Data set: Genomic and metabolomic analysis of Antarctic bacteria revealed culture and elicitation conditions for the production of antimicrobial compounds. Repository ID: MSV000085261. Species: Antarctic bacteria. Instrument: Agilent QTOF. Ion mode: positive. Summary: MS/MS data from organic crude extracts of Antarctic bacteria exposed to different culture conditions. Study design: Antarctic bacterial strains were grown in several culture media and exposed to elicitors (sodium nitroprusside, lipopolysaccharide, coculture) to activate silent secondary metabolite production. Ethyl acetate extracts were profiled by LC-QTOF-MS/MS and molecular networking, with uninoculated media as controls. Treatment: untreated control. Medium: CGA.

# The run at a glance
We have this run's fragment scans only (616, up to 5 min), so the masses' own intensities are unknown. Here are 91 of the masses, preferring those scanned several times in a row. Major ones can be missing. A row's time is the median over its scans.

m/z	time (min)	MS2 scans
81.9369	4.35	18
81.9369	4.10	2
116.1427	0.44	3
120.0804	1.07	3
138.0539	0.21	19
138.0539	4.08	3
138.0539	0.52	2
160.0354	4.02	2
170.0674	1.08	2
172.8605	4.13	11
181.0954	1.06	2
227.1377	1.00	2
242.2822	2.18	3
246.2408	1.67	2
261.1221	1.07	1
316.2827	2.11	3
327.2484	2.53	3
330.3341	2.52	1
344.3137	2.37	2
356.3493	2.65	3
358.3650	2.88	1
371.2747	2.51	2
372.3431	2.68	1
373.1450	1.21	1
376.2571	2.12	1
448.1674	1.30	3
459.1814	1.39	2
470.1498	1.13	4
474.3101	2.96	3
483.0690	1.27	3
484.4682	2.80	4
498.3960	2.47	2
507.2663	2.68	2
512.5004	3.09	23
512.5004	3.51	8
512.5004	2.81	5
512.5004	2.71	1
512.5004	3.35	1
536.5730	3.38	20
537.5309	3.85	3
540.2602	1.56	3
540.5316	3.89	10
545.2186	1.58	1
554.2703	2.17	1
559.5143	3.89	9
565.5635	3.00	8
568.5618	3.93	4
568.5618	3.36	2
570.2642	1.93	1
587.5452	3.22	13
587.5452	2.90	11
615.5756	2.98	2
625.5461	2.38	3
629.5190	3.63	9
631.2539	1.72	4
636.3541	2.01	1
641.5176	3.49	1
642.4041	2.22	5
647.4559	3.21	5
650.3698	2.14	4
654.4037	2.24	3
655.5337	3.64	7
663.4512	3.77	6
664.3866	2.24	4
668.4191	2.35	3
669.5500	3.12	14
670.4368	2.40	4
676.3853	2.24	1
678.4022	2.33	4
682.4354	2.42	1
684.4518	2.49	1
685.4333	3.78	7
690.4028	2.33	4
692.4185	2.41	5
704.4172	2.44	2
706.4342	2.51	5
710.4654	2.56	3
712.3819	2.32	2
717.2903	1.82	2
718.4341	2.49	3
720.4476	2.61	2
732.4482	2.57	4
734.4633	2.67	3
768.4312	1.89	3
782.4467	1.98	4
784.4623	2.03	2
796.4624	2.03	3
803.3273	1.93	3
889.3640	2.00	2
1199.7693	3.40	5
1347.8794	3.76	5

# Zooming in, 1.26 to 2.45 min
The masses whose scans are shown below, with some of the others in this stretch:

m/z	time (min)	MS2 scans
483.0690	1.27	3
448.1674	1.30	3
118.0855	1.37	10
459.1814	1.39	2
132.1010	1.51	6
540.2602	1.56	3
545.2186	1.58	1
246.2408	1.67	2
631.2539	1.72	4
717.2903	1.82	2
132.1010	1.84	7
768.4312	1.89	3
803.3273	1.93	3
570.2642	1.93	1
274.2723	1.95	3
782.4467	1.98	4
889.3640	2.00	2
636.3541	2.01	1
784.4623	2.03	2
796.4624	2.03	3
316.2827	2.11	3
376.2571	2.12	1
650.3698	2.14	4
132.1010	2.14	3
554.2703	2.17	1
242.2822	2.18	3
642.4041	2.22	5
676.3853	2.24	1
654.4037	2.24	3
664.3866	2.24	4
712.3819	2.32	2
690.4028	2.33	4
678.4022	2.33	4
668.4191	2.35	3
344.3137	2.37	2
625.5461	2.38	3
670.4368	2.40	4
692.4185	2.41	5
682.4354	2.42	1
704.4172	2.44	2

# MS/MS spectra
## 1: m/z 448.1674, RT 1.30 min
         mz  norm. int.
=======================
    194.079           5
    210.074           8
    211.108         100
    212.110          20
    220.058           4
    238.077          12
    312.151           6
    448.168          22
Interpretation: Likely formula C21H25N3O8 ([M+H]+, ion C21H26N3O8+). Confidence 0.97.
Peak assignments: 448.168 = C21H26N3O8+ precursor | 211.108 = C10H15N2O3+ | 210.074 = C10H12NO4+ | 194.079 = C10H12NO3+
Candidates for C21H25N3O8 [M+H]+, with the chance of each: Serratiochelin B, CC(O)C(NC(=O)c1cccc(O)c1O)C(=O)NCCCNC(=O)c1cccc(O)c1O 0.39 | Serratiochelin C, CC(OC(=O)c1cccc(O)c1O)C(N)C(=O)NCCCNC(=O)c1cccc(O)c1O 0.27 | not listed 0.34

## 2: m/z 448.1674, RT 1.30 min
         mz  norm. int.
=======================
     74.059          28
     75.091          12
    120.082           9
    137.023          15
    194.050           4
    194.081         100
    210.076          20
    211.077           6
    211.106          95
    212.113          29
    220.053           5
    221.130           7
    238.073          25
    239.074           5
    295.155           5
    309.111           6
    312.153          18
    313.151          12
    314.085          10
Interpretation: Likely formula C21H25N3O8 ([M+H]+, ion C21H26N3O8+). Confidence 0.93.
Peak assignments: 314.085 = C13H16NO8+ | 312.153 = C14H22N3O5+ | 309.111 = C19H17O4+ | 212.113 = C7H18NO6+ | 211.106 = C10H15N2O3+ | 210.076 = C10H12NO4+ | 194.081 = C10H12NO3+ | 137.023 = C7H5O3+ | 120.082 = C8H10N+ | 75.091 = C3H11N2+ | 74.059 = C3H8NO+
Candidates for C21H25N3O8 [M+H]+, with the chance of each: Serratiochelin B, CC(O)C(NC(=O)c1cccc(O)c1O)C(=O)NCCCNC(=O)c1cccc(O)c1O 0.39 | Serratiochelin C, CC(OC(=O)c1cccc(O)c1O)C(N)C(=O)NCCCNC(=O)c1cccc(O)c1O 0.27 | not listed 0.34

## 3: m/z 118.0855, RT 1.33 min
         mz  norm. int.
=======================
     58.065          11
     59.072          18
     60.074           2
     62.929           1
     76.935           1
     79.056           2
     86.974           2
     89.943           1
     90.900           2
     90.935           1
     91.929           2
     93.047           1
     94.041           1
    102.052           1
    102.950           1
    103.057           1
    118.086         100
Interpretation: The ion is C5H12NO2+. Confidence 0.99. Likely class: Carboxylic acids and derivatives.
Peak assignments: 118.086 = C5H12NO2+ precursor | 58.065 = C3H8N+ loss of C2H4O2

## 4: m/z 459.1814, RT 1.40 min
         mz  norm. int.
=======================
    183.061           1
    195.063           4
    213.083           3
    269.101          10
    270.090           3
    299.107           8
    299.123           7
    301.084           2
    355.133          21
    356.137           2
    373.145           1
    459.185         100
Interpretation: Likely formula C19H32O11 ([M+Na]+, ion C19H32NaO11+). Confidence 0.94. Likely class: Carboxylic acids and derivatives.
Peak assignments: 459.185 = C19H32NaO11+ precursor | 355.133 = C15H24NaO8+ | 299.107 = C12H20NaO7+ | 183.061 = C7H12NaO4+
Candidates for C19H32O11 [M+Na]+, with the chance of each: CC(O)CC(=O)OC(C)CC(=O)OC(C)CC(=O)OC(C)CC(=O)OCC(O)CO 0.39 | not listed 0.61

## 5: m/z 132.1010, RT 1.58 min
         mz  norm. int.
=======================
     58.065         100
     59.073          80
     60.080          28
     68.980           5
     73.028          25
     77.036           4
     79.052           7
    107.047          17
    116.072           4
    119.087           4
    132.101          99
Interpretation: Likely formula C6H13NO2 ([M+H]+, ion C6H14NO2+). Confidence 0.90.
Peak assignments: 132.101 = C6H14NO2+ precursor | 73.028 = C3H5O2+ loss of C3H9N | 60.080 = C3H10N+ loss of C3H4O2 | 58.065 = C3H8N+ loss of C3H6O2
Candidates for C6H13NO2 [M+H]+, with the chance of each: Beta-alanine betaine, C[N+](C)(C)CCC(=O)[O-] 0.56 | not listed 0.44

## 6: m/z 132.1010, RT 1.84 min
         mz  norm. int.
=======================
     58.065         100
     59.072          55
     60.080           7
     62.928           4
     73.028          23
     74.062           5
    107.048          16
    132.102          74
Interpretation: Likely formula C6H13NO2 ([M+H]+, ion C6H14NO2+). Confidence 0.90.
Peak assignments: 132.102 = C6H14NO2+ precursor | 73.028 = C3H5O2+ loss of C3H9N | 60.080 = C3H10N+ loss of C3H4O2 | 58.065 = C3H8N+ loss of C3H6O2
Candidates for C6H13NO2 [M+H]+, with the chance of each: Beta-alanine betaine, C[N+](C)(C)CCC(=O)[O-] 0.56 | not listed 0.44

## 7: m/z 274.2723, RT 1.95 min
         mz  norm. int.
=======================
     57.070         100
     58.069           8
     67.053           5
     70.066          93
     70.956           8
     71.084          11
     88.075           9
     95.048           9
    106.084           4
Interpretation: The ion is C16H36NO2+. Confidence 0.99.
Peak assignments: 88.075 = C4H10NO+ | 71.084 = C5H11+ | 70.066 = C4H8N+ | 67.053 = C5H7+ | 57.070 = C4H9+
Candidates, with the chance of each: Lauryldiethanolamine, CCCCCCCCCCCCN(CCO)CCO as [M+H]+ 0.33 | 2-[2-ethyldecyl(2-hydroxyethyl)amino]ethanol, CCCCCCCCC(CC)CN(CCO)CCO as [M+H]+ 0.05 | Palmitic acid, CCCCCCCCCCCCCCCC(=O)O as [M+NH4]+ 0.04 | not listed 0.58

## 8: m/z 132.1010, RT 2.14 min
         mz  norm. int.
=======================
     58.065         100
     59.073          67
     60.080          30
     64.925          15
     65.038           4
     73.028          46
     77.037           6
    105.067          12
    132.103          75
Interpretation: The ion is C6H14NO2+. Confidence 1.00. Likely class: Organonitrogen compounds.
Peak assignments: 132.103 = C6H14NO2+ precursor | 73.028 = C3H5O2+ loss of C3H9N | 65.038 = C5H5+ | 60.080 = C3H10N+ loss of C3H4O2 | 58.065 = C3H8N+ loss of C3H6O2
Candidates for C6H13NO2 [M+H]+, with the chance of each: Beta-alanine betaine, C[N+](C)(C)CCC(=O)[O-] 0.44 | not listed 0.56

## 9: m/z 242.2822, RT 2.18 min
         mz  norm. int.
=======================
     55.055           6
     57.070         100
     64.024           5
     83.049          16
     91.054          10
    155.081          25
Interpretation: The ion is C16H36N+. Confidence 1.00. Likely class: Organonitrogen compounds.
Peak assignments: 57.070 = C4H9+ | 55.055 = C4H7+

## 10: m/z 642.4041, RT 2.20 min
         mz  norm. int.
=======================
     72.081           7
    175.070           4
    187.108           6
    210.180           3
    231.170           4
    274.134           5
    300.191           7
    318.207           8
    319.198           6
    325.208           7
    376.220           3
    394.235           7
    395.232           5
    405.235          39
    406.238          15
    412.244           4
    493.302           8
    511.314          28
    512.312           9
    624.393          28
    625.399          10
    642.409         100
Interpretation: Likely formula C31H55N5O9 ([M+H]+, ion C31H56N5O9+). Confidence 0.96.
Peak assignments: 642.409 = C31H56N5O9+ precursor | 624.393 = C31H54N5O8+ loss of H2O | 512.312 = C29H42N3O5+ | 412.244 = C20H34N3O6+ | 394.235 = C20H32N3O5+ | 318.207 = C19H28NO3+ | 300.191 = C14H26N3O4+ | 231.170 = C11H23N2O3+ | 187.108 = C8H15N2O3+ | 175.070 = C6H11N2O4+ | 72.081 = C4H10N+
Candidates for C31H55N5O9 [M+H]+, with the chance of each: Stephensiolide D, CCCCCCCCCC(=O)NC1C(=O)NC(CO)C(=O)NC(CO)C(=O)NC(C(C)C)C(=O)NC(C(C)CC)C(=O)OC1C 0.49 | not listed 0.51

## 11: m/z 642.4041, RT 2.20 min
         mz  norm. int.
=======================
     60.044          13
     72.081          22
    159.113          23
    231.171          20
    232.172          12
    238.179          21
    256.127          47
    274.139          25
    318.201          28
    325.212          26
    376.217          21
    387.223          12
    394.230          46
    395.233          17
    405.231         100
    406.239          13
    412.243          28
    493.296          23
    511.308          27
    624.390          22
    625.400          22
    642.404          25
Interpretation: Likely formula C31H55N5O9 ([M+H]+, ion C31H56N5O9+). Confidence 0.97.
Peak assignments: 642.404 = C31H56N5O9+ precursor | 624.390 = C31H54N5O8+ loss of H2O | 511.308 = C25H43N4O7+ | 406.239 = C19H36NO8+ | 405.231 = C17H33N4O7+ | 387.223 = C17H31N4O6+ | 376.217 = C15H30N5O6+ | 318.201 = C14H28N3O5+ | 274.139 = C11H20N3O5+ | 238.179 = C14H24NO2+ | 159.113 = C7H15N2O2+ | 72.081 = C4H10N+ | 60.044 = C2H6NO+
Candidates for C31H55N5O9 [M+H]+, with the chance of each: Stephensiolide D, CCCCCCCCCC(=O)NC1C(=O)NC(CO)C(=O)NC(CO)C(=O)NC(C(C)C)C(=O)NC(C(C)CC)C(=O)OC1C 0.15 | not listed 0.85

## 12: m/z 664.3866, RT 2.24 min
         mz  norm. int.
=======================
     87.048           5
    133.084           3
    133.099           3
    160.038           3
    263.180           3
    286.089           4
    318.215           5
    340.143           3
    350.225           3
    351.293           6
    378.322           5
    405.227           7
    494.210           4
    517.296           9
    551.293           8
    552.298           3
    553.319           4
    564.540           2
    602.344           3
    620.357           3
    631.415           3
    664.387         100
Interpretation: Elutes with scan 10, and the two masses fit one molecule, C31H55N5O9, as [M+H]+ there and [M+Na]+ here. So this ion is probably C31H55N5NaO9+.
Peak assignments: 664.387 = C31H55N5NaO9+ precursor | 620.357 = C29H51N5NaO8+ loss of C2H4O | 602.344 = C30H49N3NaO8+ loss of CH6N2O | 517.296 = C25H42N4NaO6+ | 494.210 = C21H33N3NaO9+ | 351.293 = C16H39N4O4+ | 263.180 = C20H23+

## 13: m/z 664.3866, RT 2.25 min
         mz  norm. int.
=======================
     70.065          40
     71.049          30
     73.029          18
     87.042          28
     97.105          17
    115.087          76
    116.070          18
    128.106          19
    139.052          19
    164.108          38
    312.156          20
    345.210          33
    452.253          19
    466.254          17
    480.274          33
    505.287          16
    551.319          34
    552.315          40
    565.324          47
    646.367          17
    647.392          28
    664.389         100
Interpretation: Elutes with scan 10, and the two masses fit one molecule, C31H55N5O9, as [M+H]+ there and [M+Na]+ here. So this ion is probably C31H55N5NaO9+.
Peak assignments: 664.389 = C31H55N5NaO9+ precursor | 164.108 = C10H14NO+ | 128.106 = C7H14NO+ | 116.070 = C5H10NO2+ | 115.087 = C5H11N2O+ | 73.029 = C3H5O2+ | 71.049 = C4H7O+ | 70.065 = C4H8N+

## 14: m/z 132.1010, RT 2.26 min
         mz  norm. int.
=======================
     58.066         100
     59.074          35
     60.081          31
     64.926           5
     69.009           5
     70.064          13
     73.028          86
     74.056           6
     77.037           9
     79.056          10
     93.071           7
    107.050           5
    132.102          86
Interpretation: The ion is C6H14NO2+. Confidence 1.00. Likely class: Organonitrogen compounds.
Peak assignments: 132.102 = C6H14NO2+ precursor | 73.028 = C3H5O2+ loss of C3H9N | 70.064 = C4H8N+ loss of C2H6O2 | 60.081 = C3H10N+ loss of C3H4O2 | 58.066 = C3H8N+ loss of C3H6O2
Candidates for C6H13NO2 [M+H]+, with the chance of each: Beta-alanine betaine, C[N+](C)(C)CCC(=O)[O-] 0.44 | not listed 0.56

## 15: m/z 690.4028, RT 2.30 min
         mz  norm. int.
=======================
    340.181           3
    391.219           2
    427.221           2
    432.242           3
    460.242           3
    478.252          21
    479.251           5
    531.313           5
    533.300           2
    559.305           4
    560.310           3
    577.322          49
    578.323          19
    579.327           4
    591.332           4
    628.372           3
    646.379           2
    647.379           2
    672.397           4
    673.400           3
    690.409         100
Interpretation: Likely formula C33H57N5O9 ([M+Na]+, ion C33H57N5NaO9+). Confidence 0.94. Likely class: Peptidomimetics.
Peak assignments: 690.409 = C33H57N5NaO9+ precursor | 672.397 = C33H55N5NaO8+ loss of H2O | 559.305 = C27H44N4NaO7+ | 479.251 = C23H35N4O7+
Candidates for C33H57N5O9 [M+Na]+, with the chance of each: Stephensiolide F, CCCCCCC=CCCCC(=O)NC1C(=O)NC(CO)C(=O)NC(CO)C(=O)NC(C(C)C)C(=O)NC(C(C)CC)C(=O)OC1C 0.29 | not listed 0.71

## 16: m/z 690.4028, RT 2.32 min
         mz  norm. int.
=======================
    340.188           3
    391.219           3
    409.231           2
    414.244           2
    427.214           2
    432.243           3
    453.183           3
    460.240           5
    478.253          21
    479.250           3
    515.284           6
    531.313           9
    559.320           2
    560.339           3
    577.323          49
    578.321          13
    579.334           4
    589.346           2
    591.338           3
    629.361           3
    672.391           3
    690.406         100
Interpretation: Likely formula C33H57N5O9 ([M+Na]+, ion C33H57N5NaO9+). Confidence 0.92. Likely class: Peptidomimetics. A better scan would help confirm this.
Peak assignments: 690.406 = C33H57N5NaO9+ precursor | 672.391 = C33H55N5NaO8+ loss of H2O
Candidates for C33H57N5O9 [M+Na]+, with the chance of each: Stephensiolide F, CCCCCCC=CCCCC(=O)NC1C(=O)NC(CO)C(=O)NC(CO)C(=O)NC(C(C)C)C(=O)NC(C(C)CC)C(=O)OC1C 0.27 | not listed 0.73

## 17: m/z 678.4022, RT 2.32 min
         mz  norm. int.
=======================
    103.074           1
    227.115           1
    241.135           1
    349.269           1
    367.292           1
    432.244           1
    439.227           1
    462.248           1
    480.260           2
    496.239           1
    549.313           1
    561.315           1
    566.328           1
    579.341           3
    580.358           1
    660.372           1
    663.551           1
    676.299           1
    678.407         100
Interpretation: Tentative composition C32H57N5NaO9+. This ion alone may not settle the call. Confidence 0.73.
Peak assignments: 678.407 = C32H57N5NaO9+ precursor | 579.341 = C29H47N4O8+

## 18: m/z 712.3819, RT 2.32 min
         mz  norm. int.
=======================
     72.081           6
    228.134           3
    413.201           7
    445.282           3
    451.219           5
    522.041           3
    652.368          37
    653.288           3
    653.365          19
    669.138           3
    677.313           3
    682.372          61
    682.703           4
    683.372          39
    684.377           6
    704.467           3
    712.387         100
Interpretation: Elutes with scan 15, and the two masses fit one molecule, C33H57N5O9, as [M+Na]+ there and [M+2Na-H]+ here. Going by this scan only: Losses from the precursor: CH2O to 682.372. Small ions: 72.081 C4H10N+.

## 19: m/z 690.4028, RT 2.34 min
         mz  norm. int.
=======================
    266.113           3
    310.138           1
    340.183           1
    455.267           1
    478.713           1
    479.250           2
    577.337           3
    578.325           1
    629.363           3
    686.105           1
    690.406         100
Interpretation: Likely formula C33H57N5O9 ([M+Na]+, ion C33H57N5NaO9+). Confidence 0.92. Likely class: Peptidomimetics. A better scan would help confirm this.
Candidates for C33H57N5O9 [M+Na]+, with the chance of each: Stephensiolide F, CCCCCCC=CCCCC(=O)NC1C(=O)NC(CO)C(=O)NC(CO)C(=O)NC(C(C)C)C(=O)NC(C(C)CC)C(=O)OC1C 0.27 | not listed 0.73

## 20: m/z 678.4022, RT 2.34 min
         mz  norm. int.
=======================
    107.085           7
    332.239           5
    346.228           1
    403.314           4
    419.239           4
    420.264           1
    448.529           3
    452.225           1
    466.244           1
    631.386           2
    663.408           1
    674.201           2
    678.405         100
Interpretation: Tentative composition C32H57N5NaO9+. This ion alone may not settle the call. Confidence 0.72.
Peak assignments: 678.405 = C32H57N5NaO9+ precursor | 420.264 = C17H39N3NaO7+ | 107.085 = C8H11+

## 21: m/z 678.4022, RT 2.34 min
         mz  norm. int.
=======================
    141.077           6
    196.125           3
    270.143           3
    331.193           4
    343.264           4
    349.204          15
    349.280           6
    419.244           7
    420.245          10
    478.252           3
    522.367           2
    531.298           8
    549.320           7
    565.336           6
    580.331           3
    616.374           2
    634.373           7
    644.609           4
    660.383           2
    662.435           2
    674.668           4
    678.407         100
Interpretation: Tentative composition C32H57N5NaO9+. This ion alone may not settle the call. Confidence 0.71.
Peak assignments: 678.407 = C32H57N5NaO9+ precursor | 141.077 = C5H9N4O+

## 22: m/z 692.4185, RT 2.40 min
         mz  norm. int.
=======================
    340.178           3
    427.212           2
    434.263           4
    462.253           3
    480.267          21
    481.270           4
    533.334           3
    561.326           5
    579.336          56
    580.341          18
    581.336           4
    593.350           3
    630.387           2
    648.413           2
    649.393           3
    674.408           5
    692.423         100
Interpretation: Likely formula C33H59N5O9 ([M+Na]+, ion C33H59N5NaO9+). Confidence 0.95. Likely class: Peptidomimetics.
Peak assignments: 692.423 = C33H59N5NaO9+ precursor | 674.408 = C33H57N5NaO8+ loss of H2O
Candidates for C33H59N5O9 [M+Na]+, with the chance of each: Stephensiolide I, CCCCCCCCCCCC(=O)NC1C(=O)NC(CO)C(=O)NC(CO)C(=O)NC(C(C)C)C(=O)NC(C(C)CC)C(=O)OC1C 0.41 | not listed 0.59

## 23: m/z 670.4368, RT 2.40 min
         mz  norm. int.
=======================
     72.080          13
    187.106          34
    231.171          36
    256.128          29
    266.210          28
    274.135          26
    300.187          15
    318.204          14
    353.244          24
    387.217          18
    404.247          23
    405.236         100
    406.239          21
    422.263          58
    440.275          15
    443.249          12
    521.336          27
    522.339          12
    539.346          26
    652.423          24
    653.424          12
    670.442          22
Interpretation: Comes out with scan 22, and the two masses fit one molecule, C33H59N5O9, as [M+Na]+ there and [M+H]+ here. The ion is then C33H60N5O9+.
Peak assignments: 670.442 = C33H60N5O9+ precursor | 652.423 = C33H58N5O8+ loss of H2O | 443.249 = C20H35N4O7+ | 440.275 = C22H38N3O6+ | 404.247 = C17H34N5O6+ | 300.187 = C9H26N5O6+ | 266.210 = C16H28NO2+ | 256.128 = C11H18N3O4+ | 231.171 = C11H23N2O3+ | 187.106 = C8H15N2O3+ | 72.080 = C4H10N+
Candidates for C33H59N5O9 [M+H]+, with the chance of each: Stephensiolide I, CCCCCCCCCCCC(=O)NC1C(=O)NC(CO)C(=O)NC(CO)C(=O)NC(C(C)C)C(=O)NC(C(C)CC)C(=O)OC1C 0.31 | not listed 0.69

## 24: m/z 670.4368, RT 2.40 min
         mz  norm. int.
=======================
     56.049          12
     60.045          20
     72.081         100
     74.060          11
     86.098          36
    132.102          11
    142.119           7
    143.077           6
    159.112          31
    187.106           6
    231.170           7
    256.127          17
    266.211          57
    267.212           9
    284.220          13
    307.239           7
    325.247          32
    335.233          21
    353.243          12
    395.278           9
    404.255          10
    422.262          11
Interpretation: Appears at about the same time as scan 22, and the two masses fit one molecule, C33H59N5O9, as [M+Na]+ there and [M+H]+ here. That would make the ion C33H60N5O9+.
Peak assignments: 404.255 = C22H34N3O4+ | 284.220 = C16H30NO3+ | 266.211 = C16H28NO2+ | 231.170 = C11H23N2O3+ | 187.106 = C8H15N2O3+ | 159.112 = C7H15N2O2+ | 132.102 = C6H14NO2+ | 74.060 = C3H8NO+ | 72.081 = C4H10N+ | 60.045 = C2H6NO+ | 56.049 = C3H6N+
Candidates for C33H59N5O9 [M+H]+, with the chance of each: Stephensiolide I, CCCCCCCCCCCC(=O)NC1C(=O)NC(CO)C(=O)NC(CO)C(=O)NC(C(C)C)C(=O)NC(C(C)CC)C(=O)OC1C 0.20 | not listed 0.80

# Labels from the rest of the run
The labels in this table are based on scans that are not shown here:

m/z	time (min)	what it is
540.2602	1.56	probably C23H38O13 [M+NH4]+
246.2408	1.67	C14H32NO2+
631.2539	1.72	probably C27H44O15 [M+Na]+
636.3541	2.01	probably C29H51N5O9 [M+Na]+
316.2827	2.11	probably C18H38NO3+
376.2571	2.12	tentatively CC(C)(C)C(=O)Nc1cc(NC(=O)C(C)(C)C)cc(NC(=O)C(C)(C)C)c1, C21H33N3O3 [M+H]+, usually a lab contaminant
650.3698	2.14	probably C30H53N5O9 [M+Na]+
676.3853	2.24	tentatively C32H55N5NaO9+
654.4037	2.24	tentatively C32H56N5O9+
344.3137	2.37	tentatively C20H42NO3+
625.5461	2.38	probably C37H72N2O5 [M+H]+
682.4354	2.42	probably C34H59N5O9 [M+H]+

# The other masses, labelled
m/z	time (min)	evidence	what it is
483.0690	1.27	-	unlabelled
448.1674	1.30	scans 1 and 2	probably C21H25N3O8 [M+H]+
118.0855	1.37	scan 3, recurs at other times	C5H12NO2+ (perhaps background, or a peak's tail)
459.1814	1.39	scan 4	probably C19H32O11 [M+Na]+
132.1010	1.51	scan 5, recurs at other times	probably C6H13NO2 [M+H]+ (perhaps background, or a peak's tail)
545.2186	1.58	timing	probably [M+Na]+ of the molecule that gives 540.2602 (C23H38O13)
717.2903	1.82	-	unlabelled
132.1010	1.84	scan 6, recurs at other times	probably C6H13NO2 [M+H]+ (perhaps background, or a peak's tail)
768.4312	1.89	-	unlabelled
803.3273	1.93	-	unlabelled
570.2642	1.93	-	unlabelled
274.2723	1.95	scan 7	C16H36NO2+
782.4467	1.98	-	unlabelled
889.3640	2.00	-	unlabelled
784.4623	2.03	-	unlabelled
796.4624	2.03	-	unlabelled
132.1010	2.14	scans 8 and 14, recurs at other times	C6H14NO2+ (perhaps background, or a peak's tail)
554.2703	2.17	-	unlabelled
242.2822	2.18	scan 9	C16H36N+
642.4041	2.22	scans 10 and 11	probably C31H55N5O9 [M+H]+
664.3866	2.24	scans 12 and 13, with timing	probably [M+Na]+ of the molecule that gives 642.4041 (C31H55N5O9)
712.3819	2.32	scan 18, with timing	probably [M+2Na-H]+ of the molecule that gives 690.4028 (C33H57N5O9)
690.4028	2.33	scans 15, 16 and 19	probably C33H57N5O9 [M+Na]+
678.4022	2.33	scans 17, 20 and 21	tentatively C32H57N5NaO9+
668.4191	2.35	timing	probably [M+H]+ of the molecule that gives 690.4028 (C33H57N5O9)
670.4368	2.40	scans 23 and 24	probably C33H59N5O9 [M+H]+
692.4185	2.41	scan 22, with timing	probably [M+Na]+ of the molecule that gives 670.4368 (C33H59N5O9)
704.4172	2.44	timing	probably [M+Na]+ of the molecule that gives 682.4354 (C34H59N5O9)

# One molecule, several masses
- At 1.56 min, 2 masses probably come from one molecule, C23H38O13: 540.2602 [M+NH4]+ and 545.2186 [M+Na]+.
- At 2.22 min, 2 masses probably come from one molecule, C31H55N5O9: 642.4041 [M+H]+ and 664.3866 [M+Na]+.
- At 2.33 min, 3 masses probably come from one molecule, C33H57N5O9: 690.4028 [M+Na]+, 668.4191 [M+H]+ and 712.3819 [M+2Na-H]+.
- At 2.40 min, 2 masses probably come from one molecule, C33H59N5O9: 670.4368 [M+H]+ and 692.4185 [M+Na]+.
- At 2.42 min, 2 masses probably come from one molecule, C34H59N5O9: 682.4354 [M+H]+ and 704.4172 [M+Na]+.